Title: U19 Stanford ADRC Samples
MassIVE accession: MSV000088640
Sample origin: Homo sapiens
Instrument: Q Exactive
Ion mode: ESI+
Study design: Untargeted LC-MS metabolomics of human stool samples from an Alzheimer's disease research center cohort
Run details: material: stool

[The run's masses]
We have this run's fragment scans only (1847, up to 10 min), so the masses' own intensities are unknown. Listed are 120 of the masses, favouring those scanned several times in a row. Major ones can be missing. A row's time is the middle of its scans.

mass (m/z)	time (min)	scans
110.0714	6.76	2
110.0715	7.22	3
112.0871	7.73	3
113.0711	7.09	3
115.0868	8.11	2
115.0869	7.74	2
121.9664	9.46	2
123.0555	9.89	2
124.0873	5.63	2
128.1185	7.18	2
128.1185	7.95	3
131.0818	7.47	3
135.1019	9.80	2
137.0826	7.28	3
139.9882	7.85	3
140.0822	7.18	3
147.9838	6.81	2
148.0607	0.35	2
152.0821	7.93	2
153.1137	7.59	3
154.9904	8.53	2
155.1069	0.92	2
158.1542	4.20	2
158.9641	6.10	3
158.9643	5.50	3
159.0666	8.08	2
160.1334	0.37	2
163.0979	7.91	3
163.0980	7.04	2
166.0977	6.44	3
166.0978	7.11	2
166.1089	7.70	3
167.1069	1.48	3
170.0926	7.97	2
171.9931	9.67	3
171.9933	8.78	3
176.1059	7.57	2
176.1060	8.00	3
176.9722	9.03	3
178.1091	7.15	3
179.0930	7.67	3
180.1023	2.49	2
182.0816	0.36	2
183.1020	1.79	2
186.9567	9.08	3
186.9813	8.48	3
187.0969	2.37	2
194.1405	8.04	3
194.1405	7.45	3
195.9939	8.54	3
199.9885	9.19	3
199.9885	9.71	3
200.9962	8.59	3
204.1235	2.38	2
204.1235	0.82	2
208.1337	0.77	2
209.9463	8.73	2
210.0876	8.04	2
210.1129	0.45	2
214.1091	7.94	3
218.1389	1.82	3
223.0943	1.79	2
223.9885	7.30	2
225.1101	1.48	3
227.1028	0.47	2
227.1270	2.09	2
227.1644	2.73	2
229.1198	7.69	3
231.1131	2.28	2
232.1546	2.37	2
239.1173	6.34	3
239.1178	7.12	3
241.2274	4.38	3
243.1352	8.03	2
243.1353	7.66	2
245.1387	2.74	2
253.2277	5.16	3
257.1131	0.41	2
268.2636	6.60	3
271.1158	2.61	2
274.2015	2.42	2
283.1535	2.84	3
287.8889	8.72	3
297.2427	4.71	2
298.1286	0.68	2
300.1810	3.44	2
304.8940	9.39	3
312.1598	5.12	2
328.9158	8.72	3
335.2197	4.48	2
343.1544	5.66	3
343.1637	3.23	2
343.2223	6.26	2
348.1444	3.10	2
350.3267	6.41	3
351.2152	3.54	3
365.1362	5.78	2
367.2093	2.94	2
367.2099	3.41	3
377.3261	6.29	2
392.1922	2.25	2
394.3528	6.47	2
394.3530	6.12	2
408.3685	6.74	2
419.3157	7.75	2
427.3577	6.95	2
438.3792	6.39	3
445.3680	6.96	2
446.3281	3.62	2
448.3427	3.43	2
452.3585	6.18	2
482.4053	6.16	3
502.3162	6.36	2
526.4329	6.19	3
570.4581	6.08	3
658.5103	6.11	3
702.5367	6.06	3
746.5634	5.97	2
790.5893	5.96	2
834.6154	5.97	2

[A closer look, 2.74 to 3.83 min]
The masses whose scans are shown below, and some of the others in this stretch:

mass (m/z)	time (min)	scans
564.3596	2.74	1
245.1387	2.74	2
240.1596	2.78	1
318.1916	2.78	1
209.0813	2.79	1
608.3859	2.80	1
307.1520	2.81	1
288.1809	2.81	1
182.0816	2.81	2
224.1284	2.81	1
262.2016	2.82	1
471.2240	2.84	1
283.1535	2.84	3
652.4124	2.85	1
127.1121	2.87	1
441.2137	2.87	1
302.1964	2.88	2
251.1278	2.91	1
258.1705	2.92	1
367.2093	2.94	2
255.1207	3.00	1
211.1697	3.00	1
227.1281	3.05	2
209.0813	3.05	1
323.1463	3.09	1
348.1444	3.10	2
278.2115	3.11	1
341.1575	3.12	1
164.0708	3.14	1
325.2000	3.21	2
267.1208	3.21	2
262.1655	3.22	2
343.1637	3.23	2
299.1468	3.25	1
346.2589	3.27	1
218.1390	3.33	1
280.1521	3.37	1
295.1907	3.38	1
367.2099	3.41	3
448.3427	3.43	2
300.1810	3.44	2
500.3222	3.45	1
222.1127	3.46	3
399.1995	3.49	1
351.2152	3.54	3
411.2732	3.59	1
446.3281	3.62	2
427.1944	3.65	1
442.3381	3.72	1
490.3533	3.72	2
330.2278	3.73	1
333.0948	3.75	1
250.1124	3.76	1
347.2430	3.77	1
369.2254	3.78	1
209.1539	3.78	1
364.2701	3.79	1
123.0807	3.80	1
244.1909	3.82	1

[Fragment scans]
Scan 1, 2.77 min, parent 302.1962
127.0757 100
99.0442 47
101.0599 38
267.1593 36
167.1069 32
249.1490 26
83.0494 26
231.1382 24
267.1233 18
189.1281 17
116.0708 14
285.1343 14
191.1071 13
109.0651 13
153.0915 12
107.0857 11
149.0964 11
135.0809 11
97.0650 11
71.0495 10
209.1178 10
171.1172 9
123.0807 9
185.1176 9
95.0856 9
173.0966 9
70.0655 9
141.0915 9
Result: C15H28NO5+; most likely C15H24O5 as [M+NH4]+. No structure assigned.
Possible structures for C15H24O5 [M+NH4]+ (probability):
  14-hydroxypentadecane-2,5,8,11-tetrone, CC(=O)CCC(=O)CCC(=O)CCC(=O)CCC(C)O (15%)
  none of these (85%)
Assigned peaks:
  71.0495: C4H7O+
  83.0494: C5H7O+
  95.0856: C7H11+
  97.0650: C6H9O+
  99.0442: C5H7O2+
  101.0599: C5H9O2+
  107.0857: C8H11+
  109.0651: C7H9O+
  123.0807: C8H11O+
  127.0757: C7H11O2+
  135.0809: C9H11O+
  141.0915: C8H13O2+
  149.0964: C10H13O+
  153.0915: C9H13O2+
  167.1069: C10H15O2+
  171.1172: C13H15+
  173.0966: C12H13O+
  185.1176: C10H17O3+
  189.1281: C13H17O+
  191.1071: C12H15O2+
  209.1178: C12H17O3+
  231.1382: C15H19O2+
  249.1490: C15H21O3+ (2 H2O + NH3 lost)
  267.1593: C15H23O4+ (H2O + NH3 lost)

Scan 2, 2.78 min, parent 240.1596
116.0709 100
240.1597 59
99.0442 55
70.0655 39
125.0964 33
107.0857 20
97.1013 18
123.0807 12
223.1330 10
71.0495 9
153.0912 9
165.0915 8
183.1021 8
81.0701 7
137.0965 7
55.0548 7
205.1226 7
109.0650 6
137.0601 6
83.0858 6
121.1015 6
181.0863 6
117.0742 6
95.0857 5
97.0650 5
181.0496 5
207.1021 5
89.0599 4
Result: Ion formula C13H22NO3+; adduct and structure open. Likely class: Carboxylic acids and derivatives.
Assigned peaks:
  55.0548: C4H7+
  70.0655: C4H8N+
  71.0495: C4H7O+
  81.0701: C6H9+
  83.0858: C6H11+
  95.0857: C7H11+
  97.0650: C6H9O+
  97.1013: C7H13+
  99.0442: C5H7O2+
  107.0857: C8H11+
  109.0650: C7H9O+
  116.0709: C5H10NO2+
  121.1015: C9H13+
  123.0807: C8H11O+
  125.0964: C8H13O+
  137.0601: C8H9O2+
  137.0965: C9H13O+
  153.0912: C9H13O2+ (C4H9NO lost)
  165.0915: C10H13O2+ (C3H9NO lost)
  181.0863: C10H13O3+ (C3H9N lost)
  183.1021: C10H15O3+ (C3H7N lost)
  205.1226: C13H17O2+ (H2O + NH3 lost)
  223.1330: C13H19O3+ (NH3 lost)
  240.1597: C13H22NO3+ (precursor)

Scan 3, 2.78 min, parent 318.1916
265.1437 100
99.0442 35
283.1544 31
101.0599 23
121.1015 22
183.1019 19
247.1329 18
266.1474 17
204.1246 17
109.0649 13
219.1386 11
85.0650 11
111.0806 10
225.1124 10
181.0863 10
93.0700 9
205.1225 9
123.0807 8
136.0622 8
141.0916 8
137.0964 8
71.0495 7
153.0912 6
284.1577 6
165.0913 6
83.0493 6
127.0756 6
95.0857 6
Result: C15H28NO6+; most likely C15H24O6 as [M+NH4]+. No structure assigned.
Assigned peaks:
  71.0495: C4H7O+
  83.0493: C5H7O+
  85.0650: C5H9O+
  93.0700: C7H9+
  95.0857: C7H11+
  99.0442: C5H7O2+
  101.0599: C5H9O2+
  109.0649: C7H9O+
  111.0806: C7H11O+
  121.1015: C9H13+
  123.0807: C8H11O+
  127.0756: C7H11O2+
  137.0964: C9H13O+
  141.0916: C8H13O2+
  153.0912: C9H13O2+
  165.0913: C10H13O2+
  183.1019: C10H15O3+
  205.1225: C13H17O2+
  219.1386: C14H19O2+
  225.1124: C12H17O4+
  247.1329: C15H19O3+
  265.1437: C15H21O4+ (2 H2O + NH3 lost)
  283.1544: C15H23O5+ (H2O + NH3 lost)

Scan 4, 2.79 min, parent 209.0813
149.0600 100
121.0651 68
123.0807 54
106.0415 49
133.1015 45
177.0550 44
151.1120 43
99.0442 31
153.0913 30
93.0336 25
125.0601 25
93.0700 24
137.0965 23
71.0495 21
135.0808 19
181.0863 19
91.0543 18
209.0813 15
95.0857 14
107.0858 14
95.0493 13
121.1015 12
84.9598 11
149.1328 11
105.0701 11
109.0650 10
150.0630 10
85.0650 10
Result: Ion formula C11H13O4+; adduct and structure open.
Assigned peaks:
  71.0495: C4H7O+
  85.0650: C5H9O+
  91.0543: C7H7+
  93.0336: C6H5O+
  93.0700: C7H9+
  95.0493: C6H7O+
  95.0857: C7H11+
  99.0442: C5H7O2+
  105.0701: C8H9+
  106.0415: C7H6O+•
  107.0858: C8H11+
  109.0650: C7H9O+
  121.0651: C8H9O+ (C3H4O3 lost)
  121.1015: C9H13+ (C2O4 lost)
  123.0807: C8H11O+ (C3H2O3 lost)
  125.0601: C7H9O2+ (C4H4O2 lost)
  135.0808: C9H11O+ (C2H2O3 lost)
  137.0965: C9H13O+ (C2O3 lost)
  149.0600: C9H9O2+ (C2H4O2 lost)
  153.0913: C9H13O2+ (C2O2 lost)
  177.0550: C10H9O3+ (CH4O lost)
  181.0863: C10H13O3+ (CO lost)
  209.0813: C11H13O4+ (precursor)

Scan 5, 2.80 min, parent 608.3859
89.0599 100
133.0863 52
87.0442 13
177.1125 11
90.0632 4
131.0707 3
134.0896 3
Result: Level 3: C26H54O14 | [M+NH4]+ | HO-PEG13-OH or isomer | OCCOCCOCCOCCOCCOCCOCCOCCOCCOCCOCCOCCOCCO.
Assigned peaks:
  87.0442: C4H7O2+
  89.0599: C4H9O2+
  133.0863: C6H13O3+
  177.1125: C8H17O4+

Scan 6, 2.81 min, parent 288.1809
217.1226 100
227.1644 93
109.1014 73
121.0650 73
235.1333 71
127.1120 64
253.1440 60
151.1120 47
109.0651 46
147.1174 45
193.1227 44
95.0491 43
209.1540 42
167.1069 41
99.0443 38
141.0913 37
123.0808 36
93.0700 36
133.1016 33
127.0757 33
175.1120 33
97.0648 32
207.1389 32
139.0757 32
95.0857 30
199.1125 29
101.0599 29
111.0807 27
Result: Ion formula C14H26NO5+; adduct and structure open.
Assigned peaks:
  93.0700: C7H9+
  95.0491: C6H7O+
  95.0857: C7H11+
  97.0648: C6H9O+
  99.0443: C5H7O2+
  101.0599: C5H9O2+
  109.0651: C7H9O+
  109.1014: C8H13+
  111.0807: C7H11O+
  121.0650: C8H9O+
  123.0808: C8H11O+
  127.0757: C7H11O2+
  127.1120: C8H15O+
  133.1016: C10H13+
  139.0757: C8H11O2+
  141.0913: C8H13O2+
  147.1174: C11H15+
  151.1120: C10H15O+
  167.1069: C10H15O2+
  175.1120: C12H15O+
  193.1227: C12H17O2+
  199.1125: C14H15O+
  207.1389: C13H19O2+
  209.1540: C13H21O2+ (CH5NO3 lost)
  217.1226: C14H17O2+
  227.1644: C13H23O3+ (CH3NO2 lost)
  235.1333: C14H19O3+ (2 H2O + NH3 lost)
  253.1440: C14H21O4+ (H2O + NH3 lost)

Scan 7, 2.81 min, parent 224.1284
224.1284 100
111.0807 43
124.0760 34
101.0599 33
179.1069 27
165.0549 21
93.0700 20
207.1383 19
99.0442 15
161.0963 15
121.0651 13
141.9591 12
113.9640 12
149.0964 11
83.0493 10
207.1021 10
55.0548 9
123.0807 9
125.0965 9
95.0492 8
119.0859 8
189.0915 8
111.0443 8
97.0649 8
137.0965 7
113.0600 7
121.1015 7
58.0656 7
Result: Ion formula C12H18NO3+; adduct and structure open.
Assigned peaks:
  55.0548: C4H7+
  58.0656: C3H8N+
  83.0493: C5H7O+
  93.0700: C7H9+
  95.0492: C6H7O+
  97.0649: C6H9O+
  99.0442: C5H7O2+
  101.0599: C5H9O2+
  111.0443: C6H7O2+
  111.0807: C7H11O+
  113.0600: C6H9O2+
  119.0859: C9H11+
  121.0651: C8H9O+
  121.1015: C9H13+
  123.0807: C8H11O+
  124.0760: C7H10NO+
  125.0965: C8H13O+ (C4H5NO2 lost)
  137.0965: C9H13O+ (C3H5NO2 lost)
  149.0964: C10H13O+ (C2H5NO2 lost)
  161.0963: C11H13O+ (CH5NO2 lost)
  165.0549: C9H9O3+ (C3H9N lost)
  179.1069: C11H15O2+ (CH3NO lost)
  189.0915: C12H13O2+ (H2O + NH3 lost)
  207.1021: C12H15O3+ (NH3 lost)
  224.1284: C12H18NO3+ (precursor)

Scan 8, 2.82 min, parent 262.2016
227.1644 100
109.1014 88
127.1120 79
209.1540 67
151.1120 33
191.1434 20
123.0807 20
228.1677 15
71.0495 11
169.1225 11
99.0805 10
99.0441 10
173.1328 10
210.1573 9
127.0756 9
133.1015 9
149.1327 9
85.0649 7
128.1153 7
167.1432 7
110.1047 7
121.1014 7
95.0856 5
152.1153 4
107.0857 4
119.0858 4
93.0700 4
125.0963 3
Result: C13H28NO4+; most likely C13H24O4 as [M+NH4]+. No structure assigned.
Possible structures for C13H24O4 [M+NH4]+ (probability):
  CC(=O)CCC(O)C1(C)CCC(C(C)(C)O)O1 (11%)
  none of these (89%)
Assigned peaks:
  71.0495: C4H7O+
  85.0649: C5H9O+
  95.0856: C7H11+
  99.0441: C5H7O2+
  99.0805: C6H11O+
  109.1014: C8H13+
  121.1014: C9H13+
  123.0807: C8H11O+
  127.0756: C7H11O2+
  127.1120: C8H15O+
  133.1015: C10H13+
  149.1327: C11H17+
  151.1120: C10H15O+
  167.1432: C11H19O+
  169.1225: C10H17O2+
  173.1328: C13H17+
  191.1434: C13H19O+
  209.1540: C13H21O2+ (2 H2O + NH3 lost)
  227.1644: C13H23O3+ (H2O + NH3 lost)

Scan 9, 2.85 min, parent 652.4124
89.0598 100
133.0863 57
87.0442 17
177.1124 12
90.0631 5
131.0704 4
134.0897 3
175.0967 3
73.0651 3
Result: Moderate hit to HO-PEG14-OH, C(COCCOCCOCCOCCOCCOCCOCCOCCOCCOCCO)OCCOCCOCCO; C28H58O15 as [M+NH4]+. The formula is firmer than the structure.
Assigned peaks:
  73.0651: C4H9O+
  87.0442: C4H7O2+
  89.0598: C4H9O2+
  131.0704: C6H11O3+
  133.0863: C6H13O3+
  175.0967: C8H15O4+
  177.1124: C8H17O4+

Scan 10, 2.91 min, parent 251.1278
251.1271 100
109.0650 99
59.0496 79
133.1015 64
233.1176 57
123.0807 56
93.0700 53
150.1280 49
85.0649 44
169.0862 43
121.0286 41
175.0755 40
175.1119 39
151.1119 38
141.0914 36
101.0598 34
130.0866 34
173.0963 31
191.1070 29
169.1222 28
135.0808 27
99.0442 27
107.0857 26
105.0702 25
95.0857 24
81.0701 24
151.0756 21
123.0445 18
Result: Ion formula C14H19O4+; adduct and structure open.
Assigned peaks:
  59.0496: C3H7O+
  81.0701: C6H9+
  85.0649: C5H9O+
  93.0700: C7H9+
  95.0857: C7H11+
  99.0442: C5H7O2+
  101.0598: C5H9O2+
  105.0702: C8H9+
  107.0857: C8H11+
  109.0650: C7H9O+
  121.0286: C7H5O2+
  123.0445: C7H7O2+
  123.0807: C8H11O+
  133.1015: C10H13+
  135.0808: C9H11O+
  141.0914: C8H13O2+
  151.0756: C9H11O2+
  151.1119: C10H15O+
  169.0862: C9H13O3+ (C5H6O lost)
  169.1222: C10H17O2+ (C4H2O2 lost)
  173.0963: C12H13O+ (C2H6O3 lost)
  175.0755: C11H11O2+ (C3H8O2 lost)
  175.1119: C12H15O+ (C2H4O3 lost)
  191.1070: C12H15O2+ (C2H4O2 lost)
  233.1176: C14H17O3+ (H2O lost)
  251.1271: C14H19O4+ (precursor)

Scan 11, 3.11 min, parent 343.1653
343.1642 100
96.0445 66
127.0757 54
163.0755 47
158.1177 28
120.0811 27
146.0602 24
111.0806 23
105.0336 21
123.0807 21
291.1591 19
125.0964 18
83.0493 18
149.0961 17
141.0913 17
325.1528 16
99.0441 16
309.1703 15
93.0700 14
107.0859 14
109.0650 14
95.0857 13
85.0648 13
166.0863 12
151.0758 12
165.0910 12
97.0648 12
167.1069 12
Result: C19H23N2O4+; most likely C19H22N2O4 as [M+H]+. No structure assigned.
Assigned peaks:
  83.0493: C5H7O+
  85.0648: C5H9O+
  93.0700: C7H9+
  95.0857: C7H11+
  96.0445: C5H6NO+
  97.0648: C6H9O+
  99.0441: C5H7O2+
  105.0336: C7H5O+
  107.0859: C8H11+
  109.0650: C7H9O+
  111.0806: C7H11O+
  120.0811: C8H10N+
  123.0807: C8H11O+
  125.0964: C8H13O+
  127.0757: C7H11O2+
  141.0913: C8H13O2+
  146.0602: C9H8NO+
  149.0961: C10H13O+
  151.0758: C9H11O2+
  158.1177: C8H16NO2+
  163.0755: C10H11O2+
  165.0910: C10H13O2+
  166.0863: C9H12NO2+
  167.1069: C10H15O2+
  343.1642: C19H23N2O4+ (precursor)

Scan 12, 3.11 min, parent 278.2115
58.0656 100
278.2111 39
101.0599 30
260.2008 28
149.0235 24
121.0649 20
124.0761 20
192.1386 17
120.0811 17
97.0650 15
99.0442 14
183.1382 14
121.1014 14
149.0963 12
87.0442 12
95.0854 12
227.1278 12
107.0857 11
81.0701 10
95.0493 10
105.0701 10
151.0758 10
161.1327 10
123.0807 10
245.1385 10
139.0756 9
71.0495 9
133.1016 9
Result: C17H28NO2+; most likely C17H27NO2 as [M+H]+. No structure assigned.
Possible structures for C17H27NO2 [M+H]+ (probability):
  C=C1CCCC2(C)CC3OC(=O)C(CN(C)C)C3CC12 (18%)
  Venlafaxine, COc1ccc(C(CN(C)C)C2(O)CCCCC2)cc1 (11%)
  CC1=CC2OC(=O)C(CN(C)C)C2CCC(C)=CCC1 (5%)
  none of these (66%)
Assigned peaks:
  58.0656: C3H8N+
  71.0495: C4H7O+
  81.0701: C6H9+
  87.0442: C4H7O2+
  95.0493: C6H7O+
  95.0854: C7H11+
  97.0650: C6H9O+
  99.0442: C5H7O2+
  101.0599: C5H9O2+
  105.0701: C8H9+
  107.0857: C8H11+
  120.0811: C8H10N+
  121.0649: C8H9O+
  121.1014: C9H13+
  123.0807: C8H11O+
  124.0761: C7H10NO+
  133.1016: C10H13+
  139.0756: C8H11O2+
  149.0963: C10H13O+
  151.0758: C9H11O2+
  161.1327: C12H17+
  183.1382: C11H19O2+ (C6H9N lost)
  192.1386: C12H18NO+ (C5H10O lost)
  260.2008: C17H26NO+ (H2O lost)
  278.2111: C17H28NO2+ (precursor)

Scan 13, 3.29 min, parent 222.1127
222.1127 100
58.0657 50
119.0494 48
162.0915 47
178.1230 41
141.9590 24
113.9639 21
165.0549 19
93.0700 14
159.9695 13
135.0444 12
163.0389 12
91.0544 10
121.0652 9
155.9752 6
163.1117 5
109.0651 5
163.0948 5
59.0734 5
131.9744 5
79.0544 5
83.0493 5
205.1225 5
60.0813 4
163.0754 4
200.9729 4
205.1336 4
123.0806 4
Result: Ion formula C12H16NO3+; adduct and structure open.
Assigned peaks:
  58.0657: C3H8N+
  60.0813: C3H10N+
  79.0544: C6H7+
  83.0493: C5H7O+
  91.0544: C7H7+
  93.0700: C7H9+
  109.0651: C7H9O+
  119.0494: C8H7O+
  121.0652: C8H9O+
  123.0806: C8H11O+ (C4H5NO2 lost)
  135.0444: C8H7O2+ (C4H9NO lost)
  162.0915: C10H12NO+ (C2H4O2 lost)
  163.0389: C9H7O3+ (C3H9N lost)
  163.0754: C10H11O2+ (C2H5NO lost)
  163.1117: C11H15O+ (CHNO2 lost)
  165.0549: C9H9O3+ (C3H7N lost)
  178.1230: C11H16NO+ (CO2 lost)
  222.1127: C12H16NO3+ (precursor)

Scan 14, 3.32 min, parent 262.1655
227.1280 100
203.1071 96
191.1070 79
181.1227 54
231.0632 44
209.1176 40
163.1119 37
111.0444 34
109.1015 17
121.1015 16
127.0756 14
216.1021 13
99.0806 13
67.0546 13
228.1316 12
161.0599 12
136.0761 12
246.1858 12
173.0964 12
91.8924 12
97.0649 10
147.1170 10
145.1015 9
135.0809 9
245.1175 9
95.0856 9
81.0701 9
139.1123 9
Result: C12H24NO5+; most likely C12H20O5 as [M+NH4]+. No structure assigned.
Possible structures for C12H20O5 [M+NH4]+ (probability):
  4-Oxododecanedioic acid, O=C(O)CCCCCCCC(=O)CCC(=O)O (11%)
  none of these (89%)
Assigned peaks:
  67.0546: C5H7+
  81.0701: C6H9+
  95.0856: C7H11+
  97.0649: C6H9O+
  99.0806: C6H11O+
  109.1015: C8H13+
  111.0444: C6H7O2+
  121.1015: C9H13+
  127.0756: C7H11O2+
  135.0809: C9H11O+
  139.1123: C9H15O+
  145.1015: C11H13+
  147.1170: C11H15+
  163.1119: C11H15O+
  173.0964: C12H13O+
  181.1227: C11H17O2+
  191.1070: C12H15O2+
  209.1176: C12H17O3+ (2 H2O + NH3 lost)
  227.1280: C12H19O4+ (H2O + NH3 lost)

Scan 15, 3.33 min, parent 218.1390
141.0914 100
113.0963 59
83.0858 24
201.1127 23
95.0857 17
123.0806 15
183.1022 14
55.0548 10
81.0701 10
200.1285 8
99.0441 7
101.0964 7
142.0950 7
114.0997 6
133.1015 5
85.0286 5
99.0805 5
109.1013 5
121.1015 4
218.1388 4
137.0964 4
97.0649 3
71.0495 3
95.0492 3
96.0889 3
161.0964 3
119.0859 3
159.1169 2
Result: Ion formula C10H20NO4+; adduct and structure open.
Assigned peaks:
  55.0548: C4H7+
  81.0701: C6H9+
  83.0858: C6H11+
  85.0286: C4H5O2+
  95.0857: C7H11+
  99.0441: C5H7O2+
  99.0805: C6H11O+
  101.0964: C6H13O+
  109.1013: C8H13+
  113.0963: C7H13O+
  121.1015: C9H13+
  123.0806: C8H11O+
  141.0914: C8H13O2+ (C2H7NO2 lost)
  183.1022: C10H15O3+ (H2O + NH3 lost)
  200.1285: C10H18NO3+ (H2O lost)
  201.1127: C10H17O4+ (NH3 lost)
  218.1388: C10H20NO4+ (precursor)

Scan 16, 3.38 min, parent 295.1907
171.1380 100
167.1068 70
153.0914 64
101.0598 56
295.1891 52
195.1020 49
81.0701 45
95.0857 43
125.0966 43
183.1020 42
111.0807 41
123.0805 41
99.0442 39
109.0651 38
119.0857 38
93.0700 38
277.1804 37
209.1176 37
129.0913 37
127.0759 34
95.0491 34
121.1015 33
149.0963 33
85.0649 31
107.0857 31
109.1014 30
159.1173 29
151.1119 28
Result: Ion formula C17H27O4+; adduct and structure open.
Assigned peaks:
  81.0701: C6H9+
  85.0649: C5H9O+
  93.0700: C7H9+
  95.0491: C6H7O+
  95.0857: C7H11+
  99.0442: C5H7O2+
  101.0598: C5H9O2+
  107.0857: C8H11+
  109.0651: C7H9O+
  109.1014: C8H13+
  111.0807: C7H11O+
  119.0857: C9H11+
  121.1015: C9H13+
  123.0805: C8H11O+
  125.0966: C8H13O+
  127.0759: C7H11O2+
  129.0913: C7H13O2+
  149.0963: C10H13O+
  151.1119: C10H15O+
  153.0914: C9H13O2+
  159.1173: C12H15+
  167.1068: C10H15O2+
  171.1380: C10H19O2+
  183.1020: C10H15O3+
  195.1020: C11H15O3+
  209.1176: C12H17O3+ (C5H10O lost)
  277.1804: C17H25O3+ (H2O lost)
  295.1891: C17H27O4+ (precursor)

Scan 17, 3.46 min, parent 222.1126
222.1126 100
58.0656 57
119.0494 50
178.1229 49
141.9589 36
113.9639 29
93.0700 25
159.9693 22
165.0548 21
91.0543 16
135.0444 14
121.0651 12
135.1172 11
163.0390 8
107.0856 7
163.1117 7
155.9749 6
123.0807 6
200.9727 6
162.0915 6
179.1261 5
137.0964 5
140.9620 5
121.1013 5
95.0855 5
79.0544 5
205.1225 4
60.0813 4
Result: Ion formula C12H16NO3+; adduct and structure open.
Assigned peaks:
  58.0656: C3H8N+
  60.0813: C3H10N+
  79.0544: C6H7+
  91.0543: C7H7+
  93.0700: C7H9+
  95.0855: C7H11+
  107.0856: C8H11+
  119.0494: C8H7O+
  121.0651: C8H9O+
  121.1013: C9H13+
  123.0807: C8H11O+ (C4H5NO2 lost)
  135.0444: C8H7O2+ (C4H9NO lost)
  135.1172: C10H15+ (C2HNO3 lost)
  137.0964: C9H13O+ (C3H3NO2 lost)
  162.0915: C10H12NO+ (C2H4O2 lost)
  163.0390: C9H7O3+ (C3H9N lost)
  163.1117: C11H15O+ (CHNO2 lost)
  165.0548: C9H9O3+ (C3H7N lost)
  178.1229: C11H16NO+ (CO2 lost)
  222.1126: C12H16NO3+ (precursor)

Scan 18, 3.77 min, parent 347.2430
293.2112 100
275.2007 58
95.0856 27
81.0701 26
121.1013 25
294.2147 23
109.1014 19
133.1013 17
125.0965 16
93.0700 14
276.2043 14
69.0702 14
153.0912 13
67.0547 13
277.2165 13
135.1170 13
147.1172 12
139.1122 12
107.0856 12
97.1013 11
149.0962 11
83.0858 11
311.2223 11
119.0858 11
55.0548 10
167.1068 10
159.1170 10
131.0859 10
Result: C18H35O6+; most likely C18H34O6 as [M+H]+. No structure assigned. Likely class: Fatty Acyls.
Assigned peaks:
  55.0548: C4H7+
  67.0547: C5H7+
  69.0702: C5H9+
  81.0701: C6H9+
  83.0858: C6H11+
  93.0700: C7H9+
  95.0856: C7H11+
  97.1013: C7H13+
  107.0856: C8H11+
  109.1014: C8H13+
  119.0858: C9H11+
  121.1013: C9H13+
  125.0965: C8H13O+
  131.0859: C10H11+
  133.1013: C10H13+
  135.1170: C10H15+
  139.1122: C9H15O+
  147.1172: C11H15+
  149.0962: C10H13O+
  153.0912: C9H13O2+
  159.1170: C12H15+
  167.1068: C10H15O2+
  275.2007: C18H27O2+
  293.2112: C18H29O3+ (3 H2O lost)
  311.2223: C18H31O4+ (2 H2O lost)

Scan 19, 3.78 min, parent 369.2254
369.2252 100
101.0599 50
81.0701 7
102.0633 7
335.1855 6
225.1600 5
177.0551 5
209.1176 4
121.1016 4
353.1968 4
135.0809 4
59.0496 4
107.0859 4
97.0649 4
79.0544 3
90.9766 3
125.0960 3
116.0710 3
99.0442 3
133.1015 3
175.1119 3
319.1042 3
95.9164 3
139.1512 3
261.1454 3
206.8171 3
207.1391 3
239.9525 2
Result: Comes out with scan 18, and the two masses fit one molecule, C18H34O6, as [M+H]+ there and [M+Na]+ here. A weak lead: FA 18:1;O4, C18H34O6, [M+Na]+. This ion alone may not settle the call.
Assigned peaks:
  59.0496: C3H7O+
  79.0544: C6H7+
  81.0701: C6H9+
  97.0649: C6H9O+
  99.0442: C5H7O2+
  101.0599: C5H9O2+
  107.0859: C8H11+
  121.1016: C9H13+
  125.0960: C8H13O+
  133.1015: C10H13+
  135.0809: C9H11O+
  175.1119: C12H15O+
  369.2252: C18H34NaO6+ (precursor)

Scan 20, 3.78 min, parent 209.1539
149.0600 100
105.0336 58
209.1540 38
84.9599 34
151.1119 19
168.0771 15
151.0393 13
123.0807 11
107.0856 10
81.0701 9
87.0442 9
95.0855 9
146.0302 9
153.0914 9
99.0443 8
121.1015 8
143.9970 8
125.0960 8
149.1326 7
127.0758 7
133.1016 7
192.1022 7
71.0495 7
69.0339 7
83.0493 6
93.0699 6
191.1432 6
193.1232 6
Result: Ion formula probably C13H21O2+. Some main peaks are unassigned, so the spectrum may be mixed.

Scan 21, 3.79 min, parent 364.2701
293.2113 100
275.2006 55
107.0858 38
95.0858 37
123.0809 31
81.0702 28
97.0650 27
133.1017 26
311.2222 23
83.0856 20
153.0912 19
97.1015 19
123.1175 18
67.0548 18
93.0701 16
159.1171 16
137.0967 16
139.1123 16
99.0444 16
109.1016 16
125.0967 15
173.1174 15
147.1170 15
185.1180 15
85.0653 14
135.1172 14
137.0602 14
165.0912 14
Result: Elutes with scan 19, and together they fit one molecule, C18H34O6, as [M+Na]+ there and [M+NH4]+ here. Going by this scan only: [M+NH4]+ of C18H34O6; probably Phloionic acid, O=C(O)CCCCCCCC(O)C(O)CCCCCCCC(=O)O or a near isomer.
Assigned peaks:
  67.0548: C5H7+
  81.0702: C6H9+
  83.0856: C6H11+
  85.0653: C5H9O+
  93.0701: C7H9+
  95.0858: C7H11+
  97.0650: C6H9O+
  97.1015: C7H13+
  99.0444: C5H7O2+
  107.0858: C8H11+
  109.1016: C8H13+
  123.0809: C8H11O+
  123.1175: C9H15+
  125.0967: C8H13O+
  133.1017: C10H13+
  135.1172: C10H15+
  137.0602: C8H9O2+
  137.0967: C9H13O+
  139.1123: C9H15O+
  147.1170: C11H15+
  153.0912: C9H13O2+
  159.1171: C12H15+
  165.0912: C10H13O2+
  173.1174: C9H17O3+
  185.1180: C10H17O3+
  275.2006: C18H27O2+
  293.2113: C18H29O3+
  311.2222: C18H31O4+ (2 H2O + NH3 lost)

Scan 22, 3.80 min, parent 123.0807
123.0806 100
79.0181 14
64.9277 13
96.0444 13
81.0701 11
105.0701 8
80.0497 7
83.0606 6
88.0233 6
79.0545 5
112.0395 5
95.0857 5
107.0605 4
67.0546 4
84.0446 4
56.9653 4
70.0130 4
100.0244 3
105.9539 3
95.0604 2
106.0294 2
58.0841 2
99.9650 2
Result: C8H11O+; most likely C8H10O as [M+H]+. No structure assigned.

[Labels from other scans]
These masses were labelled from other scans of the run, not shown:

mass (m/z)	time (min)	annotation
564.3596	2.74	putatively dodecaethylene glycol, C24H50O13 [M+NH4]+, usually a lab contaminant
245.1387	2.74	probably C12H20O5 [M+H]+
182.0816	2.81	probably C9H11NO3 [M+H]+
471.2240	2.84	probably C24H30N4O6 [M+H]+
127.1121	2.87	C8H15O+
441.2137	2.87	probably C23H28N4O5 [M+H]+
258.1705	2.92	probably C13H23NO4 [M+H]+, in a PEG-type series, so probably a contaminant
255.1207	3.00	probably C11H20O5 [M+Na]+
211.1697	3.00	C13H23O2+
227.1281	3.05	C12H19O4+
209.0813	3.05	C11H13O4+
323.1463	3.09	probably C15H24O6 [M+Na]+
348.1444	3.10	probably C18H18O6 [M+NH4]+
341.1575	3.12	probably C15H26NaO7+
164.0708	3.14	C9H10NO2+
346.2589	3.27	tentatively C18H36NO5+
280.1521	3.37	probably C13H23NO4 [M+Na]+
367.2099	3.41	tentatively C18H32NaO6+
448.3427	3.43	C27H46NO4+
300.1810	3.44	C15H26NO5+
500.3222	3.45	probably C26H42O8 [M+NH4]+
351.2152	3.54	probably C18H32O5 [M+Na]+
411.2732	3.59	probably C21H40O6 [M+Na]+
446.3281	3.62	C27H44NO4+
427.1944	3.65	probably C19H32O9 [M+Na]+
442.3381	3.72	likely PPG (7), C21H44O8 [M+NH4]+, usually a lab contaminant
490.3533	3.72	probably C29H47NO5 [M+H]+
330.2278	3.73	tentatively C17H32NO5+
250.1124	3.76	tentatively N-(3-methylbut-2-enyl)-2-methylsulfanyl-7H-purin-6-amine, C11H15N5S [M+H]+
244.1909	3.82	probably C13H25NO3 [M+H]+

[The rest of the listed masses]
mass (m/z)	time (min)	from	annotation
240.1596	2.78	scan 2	C13H22NO3+
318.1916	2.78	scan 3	probably C15H24O6 [M+NH4]+
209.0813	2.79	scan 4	C11H13O4+
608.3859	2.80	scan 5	tentatively HO-PEG13-OH or an isomer, C26H54O14 [M+NH4]+, usually a lab contaminant
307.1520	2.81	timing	probably [M+Na]+ of the molecule that gives 302.1964 (C15H24O5), in a PEG-type series, so probably a contaminant
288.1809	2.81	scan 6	C14H26NO5+
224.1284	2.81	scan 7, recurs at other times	C12H18NO3+ (perhaps background, or a peak's tail)
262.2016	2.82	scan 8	probably C13H24O4 [M+NH4]+
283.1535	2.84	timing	probably [M+H-H2O]+ of the molecule that gives 318.1916 (C15H24O6)
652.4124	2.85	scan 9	tentatively HO-PEG14-OH or an isomer, C28H58O15 [M+NH4]+, usually a lab contaminant
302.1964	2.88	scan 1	probably C15H24O5 [M+NH4]+, in a PEG-type series, so probably a contaminant
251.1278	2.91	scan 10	C14H19O4+
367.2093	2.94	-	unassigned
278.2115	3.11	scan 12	probably C17H27NO2 [M+H]+
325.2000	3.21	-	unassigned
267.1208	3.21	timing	probably [M+Na]+ of the molecule that gives 262.1655 (C12H20O5)
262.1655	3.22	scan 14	probably C12H20O5 [M+NH4]+
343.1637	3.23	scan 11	probably C19H22N2O4 [M+H]+
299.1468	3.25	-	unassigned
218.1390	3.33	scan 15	C10H20NO4+
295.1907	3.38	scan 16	C17H27O4+
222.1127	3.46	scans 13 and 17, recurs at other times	C12H16NO3+ (perhaps background, or a peak's tail)
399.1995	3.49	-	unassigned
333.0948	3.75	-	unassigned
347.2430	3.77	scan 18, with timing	probably [M+H]+ of the molecule that gives 364.2701 (likely Phloionic acid or an isomer)
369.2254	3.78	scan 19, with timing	probably [M+Na]+ of the molecule that gives 364.2701 (likely Phloionic acid or an isomer)
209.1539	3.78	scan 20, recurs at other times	tentatively C13H21O2+ (the spectrum may be mixed) (perhaps background, or a peak's tail)
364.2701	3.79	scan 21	likely Phloionic acid or an isomer, C18H34O6 [M+NH4]+
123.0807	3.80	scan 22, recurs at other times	probably C8H10O [M+H]+ (perhaps background, or a peak's tail)

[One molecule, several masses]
- At 2.78 min, 2 masses probably come from one molecule, C15H24O6: 318.1916 [M+NH4]+ and 283.1535 [M+H-H2O]+.
- At 2.88 min, 2 masses probably come from one molecule, C15H24O5, in a PEG-type series, so probably a contaminant: 302.1964 [M+NH4]+ and 307.1520 [M+Na]+.
- At 3.22 min, 2 masses probably come from one molecule, C12H20O5: 262.1655 [M+NH4]+ and 267.1208 [M+Na]+.
- At 3.79 min, 3 masses probably come from one molecule, likely Phloionic acid or an isomer (C18H34O6): 364.2701 [M+NH4]+, 347.2430 [M+H]+ and 369.2254 [M+Na]+.